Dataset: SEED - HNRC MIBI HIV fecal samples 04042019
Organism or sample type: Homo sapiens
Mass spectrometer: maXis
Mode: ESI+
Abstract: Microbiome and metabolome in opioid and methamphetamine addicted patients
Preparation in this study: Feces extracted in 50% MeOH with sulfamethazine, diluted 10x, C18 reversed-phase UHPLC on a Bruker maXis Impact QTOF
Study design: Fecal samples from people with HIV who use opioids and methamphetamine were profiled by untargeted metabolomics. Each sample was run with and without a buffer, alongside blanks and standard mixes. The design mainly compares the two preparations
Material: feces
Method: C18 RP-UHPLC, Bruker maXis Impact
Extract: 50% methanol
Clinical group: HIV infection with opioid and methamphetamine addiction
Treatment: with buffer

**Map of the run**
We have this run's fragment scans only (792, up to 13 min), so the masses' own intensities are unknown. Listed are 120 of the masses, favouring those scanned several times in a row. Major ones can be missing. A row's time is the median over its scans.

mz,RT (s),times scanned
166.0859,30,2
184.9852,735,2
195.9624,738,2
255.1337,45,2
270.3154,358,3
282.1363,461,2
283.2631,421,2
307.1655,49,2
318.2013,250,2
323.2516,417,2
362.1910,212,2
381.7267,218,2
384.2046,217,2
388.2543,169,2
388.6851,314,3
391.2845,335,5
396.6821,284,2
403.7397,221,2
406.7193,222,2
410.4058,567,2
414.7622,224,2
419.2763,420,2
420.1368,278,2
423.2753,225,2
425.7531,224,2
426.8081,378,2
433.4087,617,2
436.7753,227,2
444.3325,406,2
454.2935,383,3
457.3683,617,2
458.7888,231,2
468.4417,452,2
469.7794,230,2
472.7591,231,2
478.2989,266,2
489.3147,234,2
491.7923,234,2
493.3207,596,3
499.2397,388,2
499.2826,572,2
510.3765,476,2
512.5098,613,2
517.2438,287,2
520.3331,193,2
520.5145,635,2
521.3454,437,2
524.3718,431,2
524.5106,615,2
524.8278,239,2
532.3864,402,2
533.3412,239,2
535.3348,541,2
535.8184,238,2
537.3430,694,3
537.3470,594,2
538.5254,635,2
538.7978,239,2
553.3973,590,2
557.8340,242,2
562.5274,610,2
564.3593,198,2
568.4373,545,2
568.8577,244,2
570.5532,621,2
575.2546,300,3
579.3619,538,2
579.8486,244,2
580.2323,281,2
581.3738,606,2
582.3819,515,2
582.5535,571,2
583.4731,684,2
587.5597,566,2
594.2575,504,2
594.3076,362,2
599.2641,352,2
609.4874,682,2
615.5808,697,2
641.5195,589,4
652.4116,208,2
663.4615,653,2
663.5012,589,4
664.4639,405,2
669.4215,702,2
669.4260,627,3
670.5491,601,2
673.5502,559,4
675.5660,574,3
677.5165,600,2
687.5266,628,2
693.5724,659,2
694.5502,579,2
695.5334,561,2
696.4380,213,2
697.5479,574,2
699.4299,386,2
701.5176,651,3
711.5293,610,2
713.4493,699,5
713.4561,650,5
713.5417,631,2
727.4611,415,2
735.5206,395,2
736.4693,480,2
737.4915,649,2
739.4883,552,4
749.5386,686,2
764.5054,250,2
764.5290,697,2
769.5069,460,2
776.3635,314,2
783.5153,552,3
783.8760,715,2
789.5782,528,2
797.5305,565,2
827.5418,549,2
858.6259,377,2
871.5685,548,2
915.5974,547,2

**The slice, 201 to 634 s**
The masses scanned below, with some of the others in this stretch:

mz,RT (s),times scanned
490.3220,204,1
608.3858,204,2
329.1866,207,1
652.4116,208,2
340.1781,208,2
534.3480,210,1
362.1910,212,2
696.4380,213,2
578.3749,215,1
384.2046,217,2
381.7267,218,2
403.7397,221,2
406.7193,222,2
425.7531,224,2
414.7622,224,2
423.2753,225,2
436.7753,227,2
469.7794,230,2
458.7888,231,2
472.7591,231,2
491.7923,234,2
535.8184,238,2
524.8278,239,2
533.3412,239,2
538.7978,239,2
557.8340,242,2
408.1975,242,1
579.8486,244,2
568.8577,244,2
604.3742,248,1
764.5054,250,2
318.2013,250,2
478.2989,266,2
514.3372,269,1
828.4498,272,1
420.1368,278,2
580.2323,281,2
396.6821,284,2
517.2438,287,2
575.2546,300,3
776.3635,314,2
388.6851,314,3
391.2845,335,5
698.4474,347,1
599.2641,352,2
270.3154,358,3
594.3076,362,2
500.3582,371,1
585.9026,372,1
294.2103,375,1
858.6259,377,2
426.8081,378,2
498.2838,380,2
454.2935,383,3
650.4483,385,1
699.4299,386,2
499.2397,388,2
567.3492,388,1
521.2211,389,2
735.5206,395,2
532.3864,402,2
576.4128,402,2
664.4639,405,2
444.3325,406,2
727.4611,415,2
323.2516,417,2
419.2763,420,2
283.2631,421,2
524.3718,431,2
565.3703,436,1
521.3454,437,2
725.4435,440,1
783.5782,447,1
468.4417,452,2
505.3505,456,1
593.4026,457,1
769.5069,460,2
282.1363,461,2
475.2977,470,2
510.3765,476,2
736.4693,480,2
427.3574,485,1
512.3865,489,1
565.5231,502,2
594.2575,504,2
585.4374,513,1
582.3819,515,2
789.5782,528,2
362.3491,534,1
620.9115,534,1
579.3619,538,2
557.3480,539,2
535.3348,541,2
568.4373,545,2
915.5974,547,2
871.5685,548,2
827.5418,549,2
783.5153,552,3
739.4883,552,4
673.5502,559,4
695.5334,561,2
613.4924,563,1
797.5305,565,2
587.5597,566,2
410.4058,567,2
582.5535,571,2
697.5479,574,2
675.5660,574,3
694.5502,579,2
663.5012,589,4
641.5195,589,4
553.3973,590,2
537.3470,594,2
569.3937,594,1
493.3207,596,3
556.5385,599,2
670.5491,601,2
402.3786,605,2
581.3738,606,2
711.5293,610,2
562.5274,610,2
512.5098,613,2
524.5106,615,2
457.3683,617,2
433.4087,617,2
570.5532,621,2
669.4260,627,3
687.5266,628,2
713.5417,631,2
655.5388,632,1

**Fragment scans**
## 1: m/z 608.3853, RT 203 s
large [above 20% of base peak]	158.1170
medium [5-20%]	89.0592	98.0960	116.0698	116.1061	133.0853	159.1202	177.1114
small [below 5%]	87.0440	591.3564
The ion is C26H58NO14+. A better scan would help confirm this.
Fragment ions:
  177.1114: C8H17O4+
  158.1170: C8H16NO2+
  133.0853: C6H13O3+
  89.0592: C4H9O2+

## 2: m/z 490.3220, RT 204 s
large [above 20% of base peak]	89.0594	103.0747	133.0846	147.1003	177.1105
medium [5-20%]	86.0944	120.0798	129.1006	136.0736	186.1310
By mass alone: 120.0798 C8H10N+, 89.0594 C4H9O2+. Formula: undetermined. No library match.

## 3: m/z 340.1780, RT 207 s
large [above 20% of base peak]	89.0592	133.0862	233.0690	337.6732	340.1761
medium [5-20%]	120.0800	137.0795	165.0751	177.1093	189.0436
By mass alone: 133.0862 C6H13O3+, 120.0800 C8H10N+, 89.0592 C4H9O2+. Formula: undetermined. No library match.

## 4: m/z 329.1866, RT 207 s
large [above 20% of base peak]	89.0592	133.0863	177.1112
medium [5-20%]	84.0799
Likely formula C19H24N2O3 ([M+H]+, ion C19H25N2O3+). A better scan would help confirm this.
Fragment ions:
  84.0799: C5H10N+
Candidates for C19H24N2O3 [M+H]+, with the chance of each:
  COc1ccc(OCC(=O)NCCc2ccc(N(C)C)cc2)cc1 0.09
  COc1ccccc1OCC(=O)NCCc1ccc(N(C)C)cc1 0.03
  other 0.88

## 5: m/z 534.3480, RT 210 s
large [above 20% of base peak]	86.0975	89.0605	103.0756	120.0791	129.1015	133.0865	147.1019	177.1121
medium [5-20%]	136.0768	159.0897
Ion formula probably C23H52NO12+. The call may need more than this one scan.

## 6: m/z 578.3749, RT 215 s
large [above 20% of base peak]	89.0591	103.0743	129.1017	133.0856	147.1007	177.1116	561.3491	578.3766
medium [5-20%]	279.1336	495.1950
[M+NH4]+ of C25H52O13; best candidate, uncertain: COCCOCCOCCOCCOCCOCCOCCOCCOCCOCCOCCOCCO.
Fragment ions:
  578.3766: precursor
  561.3491: C25H53O13+
  177.1116: C8H17O4+
  147.1007: C7H15O3+
  133.0856: C6H13O3+
  103.0743: C5H11O2+
  89.0591: C4H9O2+
Candidates for C25H52O13 [M+NH4]+, with the chance of each:
  COCCOCCOCCOCCOCCOCCOCCOCCOCCOCCOCCOCCO 0.66
  other 0.34

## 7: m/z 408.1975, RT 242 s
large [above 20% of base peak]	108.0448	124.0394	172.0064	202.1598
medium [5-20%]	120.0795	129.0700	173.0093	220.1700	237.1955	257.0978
Likely formula C20H29N3O4S ([M+H]+, ion C20H30N3O4S+).
Fragment ions:
  257.0978: C16H17OS+
  237.1955: C14H25N2O+
  220.1700: C14H22NO+
  172.0064: C6H6NO3S+
  129.0700: C10H9+
  124.0394: C6H6NO2+
  120.0795: C8H10N+
  108.0448: C6H6NO+
Candidates for C20H29N3O4S [M+H]+, with the chance of each:
  CC(C)CN(CC(O)C(N)Cc1ccccc1)S(=O)(=O)c1ccc(N)c(O)c1 0.45
  CC(C)CN(CC(O)C(N)Cc1ccccc1)S(=O)(=O)c1ccc(O)c(N)c1 0.11
  CC(C)CN(CC(O)C(N)Cc1ccccc1)S(=O)(=O)c1ccc(NO)cc1 0.04
  other 0.40

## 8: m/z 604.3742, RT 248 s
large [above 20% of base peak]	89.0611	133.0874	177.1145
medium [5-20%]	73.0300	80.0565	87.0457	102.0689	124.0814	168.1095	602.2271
Formula: undetermined. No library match.

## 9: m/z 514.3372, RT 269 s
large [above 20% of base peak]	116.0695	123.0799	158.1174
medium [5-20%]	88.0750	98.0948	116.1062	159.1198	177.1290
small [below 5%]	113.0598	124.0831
Candidate ion formulas, none certain: C27H48NO8+, score 0.67. Under C27H48NO8+: peaks explained: 158.1174 C8H16NO2+, 123.0799 C8H11O+, 116.1062 C6H14NO+, 116.0695 C5H10NO2+, 88.0750 C4H10NO+. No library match.

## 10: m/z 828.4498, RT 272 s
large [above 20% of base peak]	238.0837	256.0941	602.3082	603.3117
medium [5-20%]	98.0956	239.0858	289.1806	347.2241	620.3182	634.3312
By mass alone: 98.0956 C6H12N+. Formula: undetermined. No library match.

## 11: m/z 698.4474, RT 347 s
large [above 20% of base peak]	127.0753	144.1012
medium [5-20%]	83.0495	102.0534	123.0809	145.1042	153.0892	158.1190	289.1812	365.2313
Ion formula probably C37H64NO11+.
Fragment ions:
  365.2313: C21H33O5+
  289.1812: C21H23N+•
  144.1012: C7H14NO2+
  127.0753: C7H11O2+
  123.0809: C8H11O+
  83.0495: C5H7O+

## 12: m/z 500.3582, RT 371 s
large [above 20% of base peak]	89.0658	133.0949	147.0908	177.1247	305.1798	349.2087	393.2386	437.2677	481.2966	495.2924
Ion formula probably C27H50NO7+. This ion alone may not settle the call.

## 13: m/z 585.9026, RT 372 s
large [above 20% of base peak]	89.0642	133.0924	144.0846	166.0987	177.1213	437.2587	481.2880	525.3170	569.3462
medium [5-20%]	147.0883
Formula: undetermined. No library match.

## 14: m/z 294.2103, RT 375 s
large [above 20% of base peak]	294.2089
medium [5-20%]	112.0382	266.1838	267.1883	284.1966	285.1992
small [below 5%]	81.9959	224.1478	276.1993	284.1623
Precursor loses H2O to 276.1993. Formula: undetermined. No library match.

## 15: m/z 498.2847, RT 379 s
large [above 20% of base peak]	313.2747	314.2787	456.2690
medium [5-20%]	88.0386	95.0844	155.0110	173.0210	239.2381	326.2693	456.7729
The ion is C22H45NO9P+.

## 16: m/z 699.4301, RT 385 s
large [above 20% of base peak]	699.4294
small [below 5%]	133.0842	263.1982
The ion is C35H64NaO12+. This ion alone may not settle the call.

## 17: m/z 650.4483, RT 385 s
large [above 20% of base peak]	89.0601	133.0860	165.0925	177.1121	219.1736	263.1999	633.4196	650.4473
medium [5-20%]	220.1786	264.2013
[M+NH4]+ of C33H60O11; a weak lead is CCCCCCCCOc1ccc(COCCOCCOCCOCCOCCOCCOCCOCCOCCO)cc1 or something close to it.
Fragment ions:
  650.4473: precursor
  633.4196: C33H61O11+
  263.1999: C17H27O2+
  219.1736: C15H23O+
  177.1121: C8H17O4+
  133.0860: C6H13O3+
  89.0601: C4H9O2+

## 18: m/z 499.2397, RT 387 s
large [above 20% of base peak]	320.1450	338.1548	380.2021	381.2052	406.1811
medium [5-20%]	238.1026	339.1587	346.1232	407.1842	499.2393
[M+H]+ of C31H31FN2O3, probably CC(C)c1c(C(=O)Nc2ccccc2)c(-c2ccccc2)c(-c2ccc(F)cc2)n1CCCCC(=O)O.
Fragment ions:
  499.2393: precursor
  406.1811: C25H25FNO3+
  380.2021: C24H27FNO2+
  346.1232: C22H17FNO2+
  338.1548: C21H21FNO2+
  320.1450: C21H19FNO+
  238.1026: C16H13FN+
Candidates for C31H31FN2O3 [M+H]+, with the chance of each:
  CC(C)c1c(C(=O)Nc2ccccc2)c(-c2ccccc2)c(-c2ccc(F)cc2)n1CCCCC(=O)O 0.74
  other 0.26

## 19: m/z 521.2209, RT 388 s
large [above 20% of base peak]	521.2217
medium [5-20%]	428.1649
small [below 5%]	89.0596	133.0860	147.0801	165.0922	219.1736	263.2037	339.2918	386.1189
Elutes with scan 18, and together they fit one molecule, C31H31FN2O3, as [M+H]+ there and [M+Na]+ here. [M+Na]+ of C31H31FN2O3; best candidate, uncertain: CC(C)c1c(C(=O)Nc2ccccc2)c(-c2ccccc2)c(-c2ccc(F)cc2)n1CCCCC(=O)O. This ion alone may not settle the call.
Fragment ions:
  521.2217: precursor
  428.1649: C27H23FNO3+
  386.1189: C24H17FNO3+
  165.0922: C7H14FO3+

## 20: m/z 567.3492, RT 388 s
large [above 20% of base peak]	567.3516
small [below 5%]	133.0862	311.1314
Likely formula C29H52O9 ([M+Na]+, ion C29H52NaO9+). This ion alone may not settle the call.
Fragment ions:
  567.3516: precursor
  311.1314: C12H23O9+
  133.0862: C6H13O3+

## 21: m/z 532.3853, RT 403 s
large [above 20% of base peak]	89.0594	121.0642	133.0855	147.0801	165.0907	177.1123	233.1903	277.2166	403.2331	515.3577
[M+NH4]+ of C28H50O8, probably CC(C)(C)CC(C)(C)c1ccc(OCCOCCOCCOCCOCCOCCOCCO)cc1.
Fragment ions:
  515.3577: C28H51O8+
  403.2331: C20H35O8+ (piece *c1ccc(OCCOCCOCCOCCOCCOCCOCCO)cc1)
  277.2166: C18H29O2+ (piece *CCOCCOc1ccc(C(C)(C)CC(C)(C)C)cc1)
  233.1903: C16H25O+ (piece *CCOc1ccc(C(C)(C)CC(C)(C)C)cc1)
  165.0907: C10H13O2+
  147.0801: C10H11O+
  121.0642: C8H9O+
Candidates for C28H50O8 [M+NH4]+, with the chance of each:
  CC(C)(C)CC(C)(C)c1ccc(OCCOCCOCCOCCOCCOCCOCCO)cc1 0.76
  other 0.24

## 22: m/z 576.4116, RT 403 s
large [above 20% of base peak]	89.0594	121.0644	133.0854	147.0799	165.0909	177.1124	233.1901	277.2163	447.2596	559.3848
[M+NH4]+ of C30H54O9; best candidate, uncertain: Anapoe-X-114, CC(C)(C)CC(C)(C)c1ccc(OCCOCCOCCOCCOCCOCCOCCOCCO)cc1. Likely class: Benzene and substituted derivatives.
Fragment ions:
  559.3848: C30H55O9+
  447.2596: C22H39O9+
  277.2163: C18H29O2+
  233.1901: C16H25O+
  177.1124: C8H17O4+
  165.0909: C10H13O2+
  147.0799: C10H11O+
  133.0854: C6H13O3+
  121.0644: C8H9O+
  89.0594: C4H9O2+
Candidates for C30H54O9 [M+NH4]+, with the chance of each:
  Anapoe-X-114, CC(C)(C)CC(C)(C)c1ccc(OCCOCCOCCOCCOCCOCCOCCOCCO)cc1 0.59
  other 0.41

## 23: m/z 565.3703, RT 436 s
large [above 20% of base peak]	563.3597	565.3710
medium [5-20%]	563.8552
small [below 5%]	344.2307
Ion formula probably C30H54NaO8+. A better scan would help confirm this.

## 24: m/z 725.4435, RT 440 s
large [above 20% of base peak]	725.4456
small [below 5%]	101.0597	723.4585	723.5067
The ion is C37H66NaO12+. This ion alone may not settle the call.

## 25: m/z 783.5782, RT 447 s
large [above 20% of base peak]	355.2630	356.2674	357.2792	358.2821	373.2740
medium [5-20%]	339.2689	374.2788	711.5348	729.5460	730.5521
[M+H]+ of C48H78O8; a weak lead is CC(CCC(=O)O)C1CCC2C3C(O)CC4CC(OC(=O)CCC(C)C5CCC6C7C(O)CC8CC(O)CCC8(C)C7CC(O)C56C)CCC4(C)C3CCC12C or something close to it.
Fragment ions:
  729.5460: C48H73O5+
  711.5348: C48H71O4+
  373.2740: C24H37O3+
  357.2792: C24H37O2+
  355.2630: C24H35O2+
Candidates for C48H78O8 [M+H]+, with the chance of each:
  CC(CCC(=O)O)C1CCC2C3C(O)CC4CC(OC(=O)CCC(C)C5CCC6C7C(O)CC8CC(O)CCC8(C)C7CC(O)C56C)CCC4(C)C3CCC12C 0.24
  CC(CCC(=O)OC1CCC2(C)C(C1)CC(O)C1C2CC(O)C2(C)C(C(C)CCC(=O)O)CCC12)C1CCC2C3CCC4CC(O)CCC4(C)C3CC(O)C12C 0.12
  CC(CCC(=O)OC1CCC2(C)C(C1)CC(O)C1C2CC(O)C2(C)C(C(C)CCC(=O)O)CCC12)C1CCC2C3C(O)CC4CC(O)CCC4(C)C3CCC12C 0.07
  other 0.57

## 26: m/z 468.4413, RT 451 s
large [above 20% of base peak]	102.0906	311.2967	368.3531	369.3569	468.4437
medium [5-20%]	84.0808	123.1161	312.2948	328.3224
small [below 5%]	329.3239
By mass alone: 123.1161 C9H15+, 84.0808 C5H10N+. Formula: undetermined. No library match.

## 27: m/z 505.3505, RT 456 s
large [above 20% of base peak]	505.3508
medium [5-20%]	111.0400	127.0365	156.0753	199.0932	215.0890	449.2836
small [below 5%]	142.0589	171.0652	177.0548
Likely formula C28H50O6 ([M+Na]+, ion C28H50NaO6+).
Fragment ions:
  505.3508: precursor
  449.2836: C24H42NaO6+
  215.0890: C8H16NaO5+
  199.0932: C8H16NaO4+
  177.0548: C10H9O3+
  171.0652: C8H11O4+
  127.0365: C4H8NaO3+

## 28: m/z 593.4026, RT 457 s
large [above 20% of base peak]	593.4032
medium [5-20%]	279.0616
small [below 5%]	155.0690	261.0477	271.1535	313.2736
Ion formula probably C32H58NaO8+. This ion alone may not settle the call.

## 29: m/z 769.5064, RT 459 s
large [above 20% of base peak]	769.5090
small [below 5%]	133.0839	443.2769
Ion formula probably C40H74NaO12+. This ion alone may not settle the call.

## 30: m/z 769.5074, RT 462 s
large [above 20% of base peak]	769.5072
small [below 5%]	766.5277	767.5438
The ion is C40H74NaO12+. This ion alone may not settle the call.

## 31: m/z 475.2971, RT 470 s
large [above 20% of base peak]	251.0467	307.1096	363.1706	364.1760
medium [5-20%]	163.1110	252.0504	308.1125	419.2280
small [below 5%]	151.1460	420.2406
Likely formula C28H43O4P ([M+H]+, ion C28H44O4P+).
Fragment ions:
  363.1706: C20H28O4P+
  307.1096: C16H20O4P+
  251.0467: C12H12O4P+
  163.1110: C11H15O+

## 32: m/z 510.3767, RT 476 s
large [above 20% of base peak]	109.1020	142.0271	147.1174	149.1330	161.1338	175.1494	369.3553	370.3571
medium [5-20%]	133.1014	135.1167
Precursor loses C2H8NO4P to 369.3553. By mass alone: 135.1167 C10H15+, 133.1014 C10H13+. Formula: undetermined. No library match.

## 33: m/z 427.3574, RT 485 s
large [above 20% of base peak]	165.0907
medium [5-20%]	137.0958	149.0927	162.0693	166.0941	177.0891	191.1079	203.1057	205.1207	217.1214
Likely formula C29H46O2 ([M+H]+, ion C29H47O2+). A better scan would help confirm this.
Fragment ions:
  217.1214: C14H17O2+
  205.1207: C13H17O2+
  203.1057: C13H15O2+
  165.0907: C10H13O2+
  137.0958: C9H13O+

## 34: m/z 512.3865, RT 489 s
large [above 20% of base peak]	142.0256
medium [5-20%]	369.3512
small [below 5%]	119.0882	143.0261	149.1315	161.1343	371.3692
Likely formula C29H54NO4P ([M+H]+, ion C29H55NO4P+).
Fragment ions:
  369.3512: C27H45+
  142.0256: C2H9NO4P+
Candidates for C29H54NO4P [M+H]+, with the chance of each:
  CC(C)CCCC(C)C1CCC2C3CCC4CC(OP(=O)(O)OCCN)CCC4(C)C3CCC12C (in silico) 0.16
  other 0.84

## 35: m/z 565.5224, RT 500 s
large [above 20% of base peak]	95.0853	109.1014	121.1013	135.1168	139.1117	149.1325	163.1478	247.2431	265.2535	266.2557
The ion is C36H69O4+.
Fragment ions:
  163.1478: C12H19+
  149.1325: C11H17+
  139.1117: C9H15O+
  135.1168: C10H15+
  121.1013: C9H13+
  109.1014: C8H13+
  95.0853: C7H11+

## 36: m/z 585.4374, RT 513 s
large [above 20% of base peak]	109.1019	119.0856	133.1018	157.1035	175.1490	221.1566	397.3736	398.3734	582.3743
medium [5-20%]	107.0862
Ion formula probably C34H57N4O4+.

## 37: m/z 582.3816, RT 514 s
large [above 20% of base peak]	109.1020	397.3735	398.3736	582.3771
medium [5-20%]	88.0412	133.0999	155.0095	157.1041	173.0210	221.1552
By mass alone: 133.0999 C10H13+. Formula: undetermined. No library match.

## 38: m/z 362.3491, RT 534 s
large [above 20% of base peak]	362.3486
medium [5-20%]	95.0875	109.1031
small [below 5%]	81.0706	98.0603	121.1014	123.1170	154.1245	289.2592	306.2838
Precursor loses C4H8 to 306.2838. By mass alone: 123.1170 C9H15+, 121.1014 C9H13+, 98.0603 C5H8NO+. Formula: undetermined. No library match.

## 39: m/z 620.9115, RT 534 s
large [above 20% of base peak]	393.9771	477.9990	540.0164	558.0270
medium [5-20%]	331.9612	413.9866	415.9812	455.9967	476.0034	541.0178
Likely inorganic or metal-containing ion. A better scan would help confirm this.

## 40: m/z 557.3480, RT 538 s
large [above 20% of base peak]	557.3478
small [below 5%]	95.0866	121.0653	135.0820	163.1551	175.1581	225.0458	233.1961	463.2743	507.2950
By mass alone: 163.1551 C6H19N4O+. Formula: undetermined. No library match.

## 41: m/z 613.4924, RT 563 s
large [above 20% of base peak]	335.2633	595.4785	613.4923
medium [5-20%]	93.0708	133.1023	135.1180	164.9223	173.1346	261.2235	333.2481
Precursor loses H2O to 595.4785. Formula: undetermined. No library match.

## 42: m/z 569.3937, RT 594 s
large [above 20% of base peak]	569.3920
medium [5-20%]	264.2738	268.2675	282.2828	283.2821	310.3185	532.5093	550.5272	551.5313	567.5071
Formula: undetermined. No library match.

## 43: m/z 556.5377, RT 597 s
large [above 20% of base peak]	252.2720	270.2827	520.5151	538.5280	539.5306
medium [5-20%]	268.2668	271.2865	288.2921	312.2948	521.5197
Precursor loses 2 H2O to 520.5151. Formula: undetermined. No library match.

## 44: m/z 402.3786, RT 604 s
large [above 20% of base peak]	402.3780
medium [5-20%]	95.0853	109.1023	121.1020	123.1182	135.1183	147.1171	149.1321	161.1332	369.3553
By mass alone: 149.1321 C11H17+, 147.1171 C11H15+, 95.0853 C7H11+. Formula: undetermined. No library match.

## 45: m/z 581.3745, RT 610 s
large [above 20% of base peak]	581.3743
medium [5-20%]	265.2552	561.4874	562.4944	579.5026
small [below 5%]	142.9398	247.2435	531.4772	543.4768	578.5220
Formula: undetermined. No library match.

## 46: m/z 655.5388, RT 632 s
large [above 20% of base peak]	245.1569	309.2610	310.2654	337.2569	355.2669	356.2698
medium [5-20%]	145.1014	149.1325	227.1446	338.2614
By mass alone: 149.1325 C11H17+, 145.1014 C11H13+. Formula: undetermined. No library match.

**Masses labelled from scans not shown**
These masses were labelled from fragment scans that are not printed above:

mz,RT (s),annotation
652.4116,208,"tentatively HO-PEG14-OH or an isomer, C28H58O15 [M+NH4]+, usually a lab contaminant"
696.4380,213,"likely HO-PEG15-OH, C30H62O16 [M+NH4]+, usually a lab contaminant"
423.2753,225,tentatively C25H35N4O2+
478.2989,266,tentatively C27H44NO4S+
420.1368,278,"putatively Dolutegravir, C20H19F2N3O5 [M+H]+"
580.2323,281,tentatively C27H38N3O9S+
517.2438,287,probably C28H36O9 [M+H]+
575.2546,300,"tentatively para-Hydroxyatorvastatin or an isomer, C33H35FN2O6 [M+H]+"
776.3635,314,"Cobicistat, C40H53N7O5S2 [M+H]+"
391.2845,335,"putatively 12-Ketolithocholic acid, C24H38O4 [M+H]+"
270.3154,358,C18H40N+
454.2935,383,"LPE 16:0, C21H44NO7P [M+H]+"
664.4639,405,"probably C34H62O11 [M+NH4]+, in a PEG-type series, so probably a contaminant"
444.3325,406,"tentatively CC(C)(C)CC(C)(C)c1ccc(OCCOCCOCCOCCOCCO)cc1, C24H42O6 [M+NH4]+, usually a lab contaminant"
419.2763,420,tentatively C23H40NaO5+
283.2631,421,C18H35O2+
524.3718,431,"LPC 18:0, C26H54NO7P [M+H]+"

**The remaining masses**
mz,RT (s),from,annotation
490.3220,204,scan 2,no label
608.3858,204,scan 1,"probably C26H58NO14+, in a PEG-type series, so probably a contaminant"
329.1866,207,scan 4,probably C19H24N2O3 [M+H]+
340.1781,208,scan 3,no label
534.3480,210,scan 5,tentatively C23H52NO12+
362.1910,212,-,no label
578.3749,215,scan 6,"tentatively COCCOCCOCCOCCOCCOCCOCCOCCOCCOCCOCCOCCO, C25H52O13 [M+NH4]+, usually a lab contaminant"
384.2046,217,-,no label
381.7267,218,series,"likely a PEG-type polymer or detergent, in a series with steps of C2H4O"
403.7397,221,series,"likely a PEG-type polymer or detergent, in a series with steps of C2H4O"
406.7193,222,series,"likely a PEG-type polymer or detergent, in a series with steps of C2H4O"
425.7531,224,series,"likely a PEG-type polymer or detergent, in a series with steps of C2H4O"
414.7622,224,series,"likely a PEG-type polymer or detergent, in a series with steps of C2H4O"
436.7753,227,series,"likely a PEG-type polymer or detergent, in a series with steps of C2H4O"
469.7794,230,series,"likely a PEG-type polymer or detergent, in a series with steps of C2H4O"
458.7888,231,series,"likely a PEG-type polymer or detergent, in a series with steps of C2H4O"
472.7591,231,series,"likely a PEG-type polymer or detergent, in a series with steps of C2H4O"
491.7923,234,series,"likely a PEG-type polymer or detergent, in a series with steps of C2H4O"
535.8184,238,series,"likely a PEG-type polymer or detergent, in a series with steps of C2H4O"
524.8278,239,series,"likely a PEG-type polymer or detergent, in a series with steps of C2H4O"
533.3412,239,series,"likely a PEG-type polymer or detergent, in a series with steps of C2H4O"
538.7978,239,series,"likely a PEG-type polymer or detergent, in a series with steps of C2H4O"
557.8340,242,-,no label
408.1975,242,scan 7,probably C20H29N3O4S [M+H]+
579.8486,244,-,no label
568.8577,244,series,"likely a PEG-type polymer or detergent, in a series with steps of C2H4O"
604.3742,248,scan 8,no label
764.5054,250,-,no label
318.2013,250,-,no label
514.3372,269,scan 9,no label
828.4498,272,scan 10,no label
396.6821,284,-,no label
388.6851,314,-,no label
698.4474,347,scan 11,tentatively C37H64NO11+
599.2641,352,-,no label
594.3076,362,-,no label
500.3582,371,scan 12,tentatively C27H50NO7+
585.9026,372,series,"likely a PEG-type polymer or detergent, in a series with steps of C2H4O"
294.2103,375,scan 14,no label
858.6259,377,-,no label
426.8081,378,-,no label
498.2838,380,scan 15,probably C22H45NO9P+
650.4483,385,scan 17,"tentatively CCCCCCCCOc1ccc(COCCOCCOCCOCCOCCOCCOCCOCCOCCO)cc1 or an isomer, C33H60O11 [M+NH4]+, usually a lab contaminant"
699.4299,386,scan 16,probably C35H64NaO12+
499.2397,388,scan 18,"likely CC(C)c1c(C(=O)Nc2ccccc2)c(-c2ccccc2)c(-c2ccc(F)cc2)n1CCCCC(=O)O, C31H31FN2O3 [M+H]+"
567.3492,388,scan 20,probably C29H52O9 [M+Na]+
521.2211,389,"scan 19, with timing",probably [M+Na]+ of the molecule that gives 499.2397 (C31H31FN2O3)
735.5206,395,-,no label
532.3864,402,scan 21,"likely CC(C)(C)CC(C)(C)c1ccc(OCCOCCOCCOCCOCCOCCOCCO)cc1, C28H50O8 [M+NH4]+, usually a lab contaminant"
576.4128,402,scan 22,"tentatively Anapoe-X-114, C30H54O9 [M+NH4]+, usually a lab contaminant"
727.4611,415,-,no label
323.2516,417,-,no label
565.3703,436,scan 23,tentatively C30H54NaO8+
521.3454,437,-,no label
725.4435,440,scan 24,probably C37H66NaO12+
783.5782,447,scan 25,"tentatively CC(CCC(=O)O)C1CCC2C3C(O)CC4CC(OC(=O)CCC(C)C5CCC6C7C(O)CC8CC(O)CCC8(C)C7CC(O)C56C)CCC4(C)C3CCC12C or an isomer, C48H78O8 [M+H]+"
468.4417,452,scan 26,no label
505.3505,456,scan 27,probably C28H50O6 [M+Na]+
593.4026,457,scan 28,tentatively C32H58NaO8+
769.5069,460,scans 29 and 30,tentatively C40H74NaO12+
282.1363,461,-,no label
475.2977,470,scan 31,probably C28H43O4P [M+H]+
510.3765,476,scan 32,no label
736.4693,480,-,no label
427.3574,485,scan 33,probably C29H46O2 [M+H]+
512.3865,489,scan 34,probably C29H54NO4P [M+H]+
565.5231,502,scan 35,C36H69O4+
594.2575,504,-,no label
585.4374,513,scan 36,tentatively C34H57N4O4+
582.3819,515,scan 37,no label
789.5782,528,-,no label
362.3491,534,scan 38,no label
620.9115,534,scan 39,probably an inorganic or metal-containing ion
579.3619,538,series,"likely a PEG-type polymer or detergent, in a series with steps of C2H4O"
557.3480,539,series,"likely a PEG-type polymer or detergent, in a series with steps of C2H4O"
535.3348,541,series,"likely a PEG-type polymer or detergent, in a series with steps of C2H4O"
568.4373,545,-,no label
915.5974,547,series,"likely a PEG-type polymer or detergent, in a series with steps of C2H4O"
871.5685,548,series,"likely a PEG-type polymer or detergent, in a series with steps of C2H4O"
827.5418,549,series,"likely a PEG-type polymer or detergent, in a series with steps of C2H4O"
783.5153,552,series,"likely a PEG-type polymer or detergent, in a series with steps of C2H4O"
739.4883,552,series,"likely a PEG-type polymer or detergent, in a series with steps of C2H4O"
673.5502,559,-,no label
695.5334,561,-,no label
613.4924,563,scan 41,no label
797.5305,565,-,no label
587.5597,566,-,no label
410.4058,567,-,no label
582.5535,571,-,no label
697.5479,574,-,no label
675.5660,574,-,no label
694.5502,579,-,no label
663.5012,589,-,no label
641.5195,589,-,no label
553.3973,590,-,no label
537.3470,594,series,"likely a PEG-type polymer or detergent, in a series with steps of C2H4O"
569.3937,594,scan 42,no label
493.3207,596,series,"likely a PEG-type polymer or detergent, in a series with steps of C2H4O"
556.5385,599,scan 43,no label
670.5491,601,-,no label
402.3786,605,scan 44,no label
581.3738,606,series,"likely a PEG-type polymer or detergent, in a series with steps of C2H4O"
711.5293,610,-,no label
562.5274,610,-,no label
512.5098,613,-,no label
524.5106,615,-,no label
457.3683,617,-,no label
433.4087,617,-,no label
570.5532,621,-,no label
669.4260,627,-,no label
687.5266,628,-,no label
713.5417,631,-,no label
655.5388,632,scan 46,no label

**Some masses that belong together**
- At 388 s, 2 masses probably come from one molecule, likely CC(C)c1c(C(=O)Nc2ccccc2)c(-c2ccccc2)c(-c2ccc(F)cc2)n1CCCCC(=O)O (C31H31FN2O3): 499.2397 [M+H]+ and 521.2211 [M+Na]+.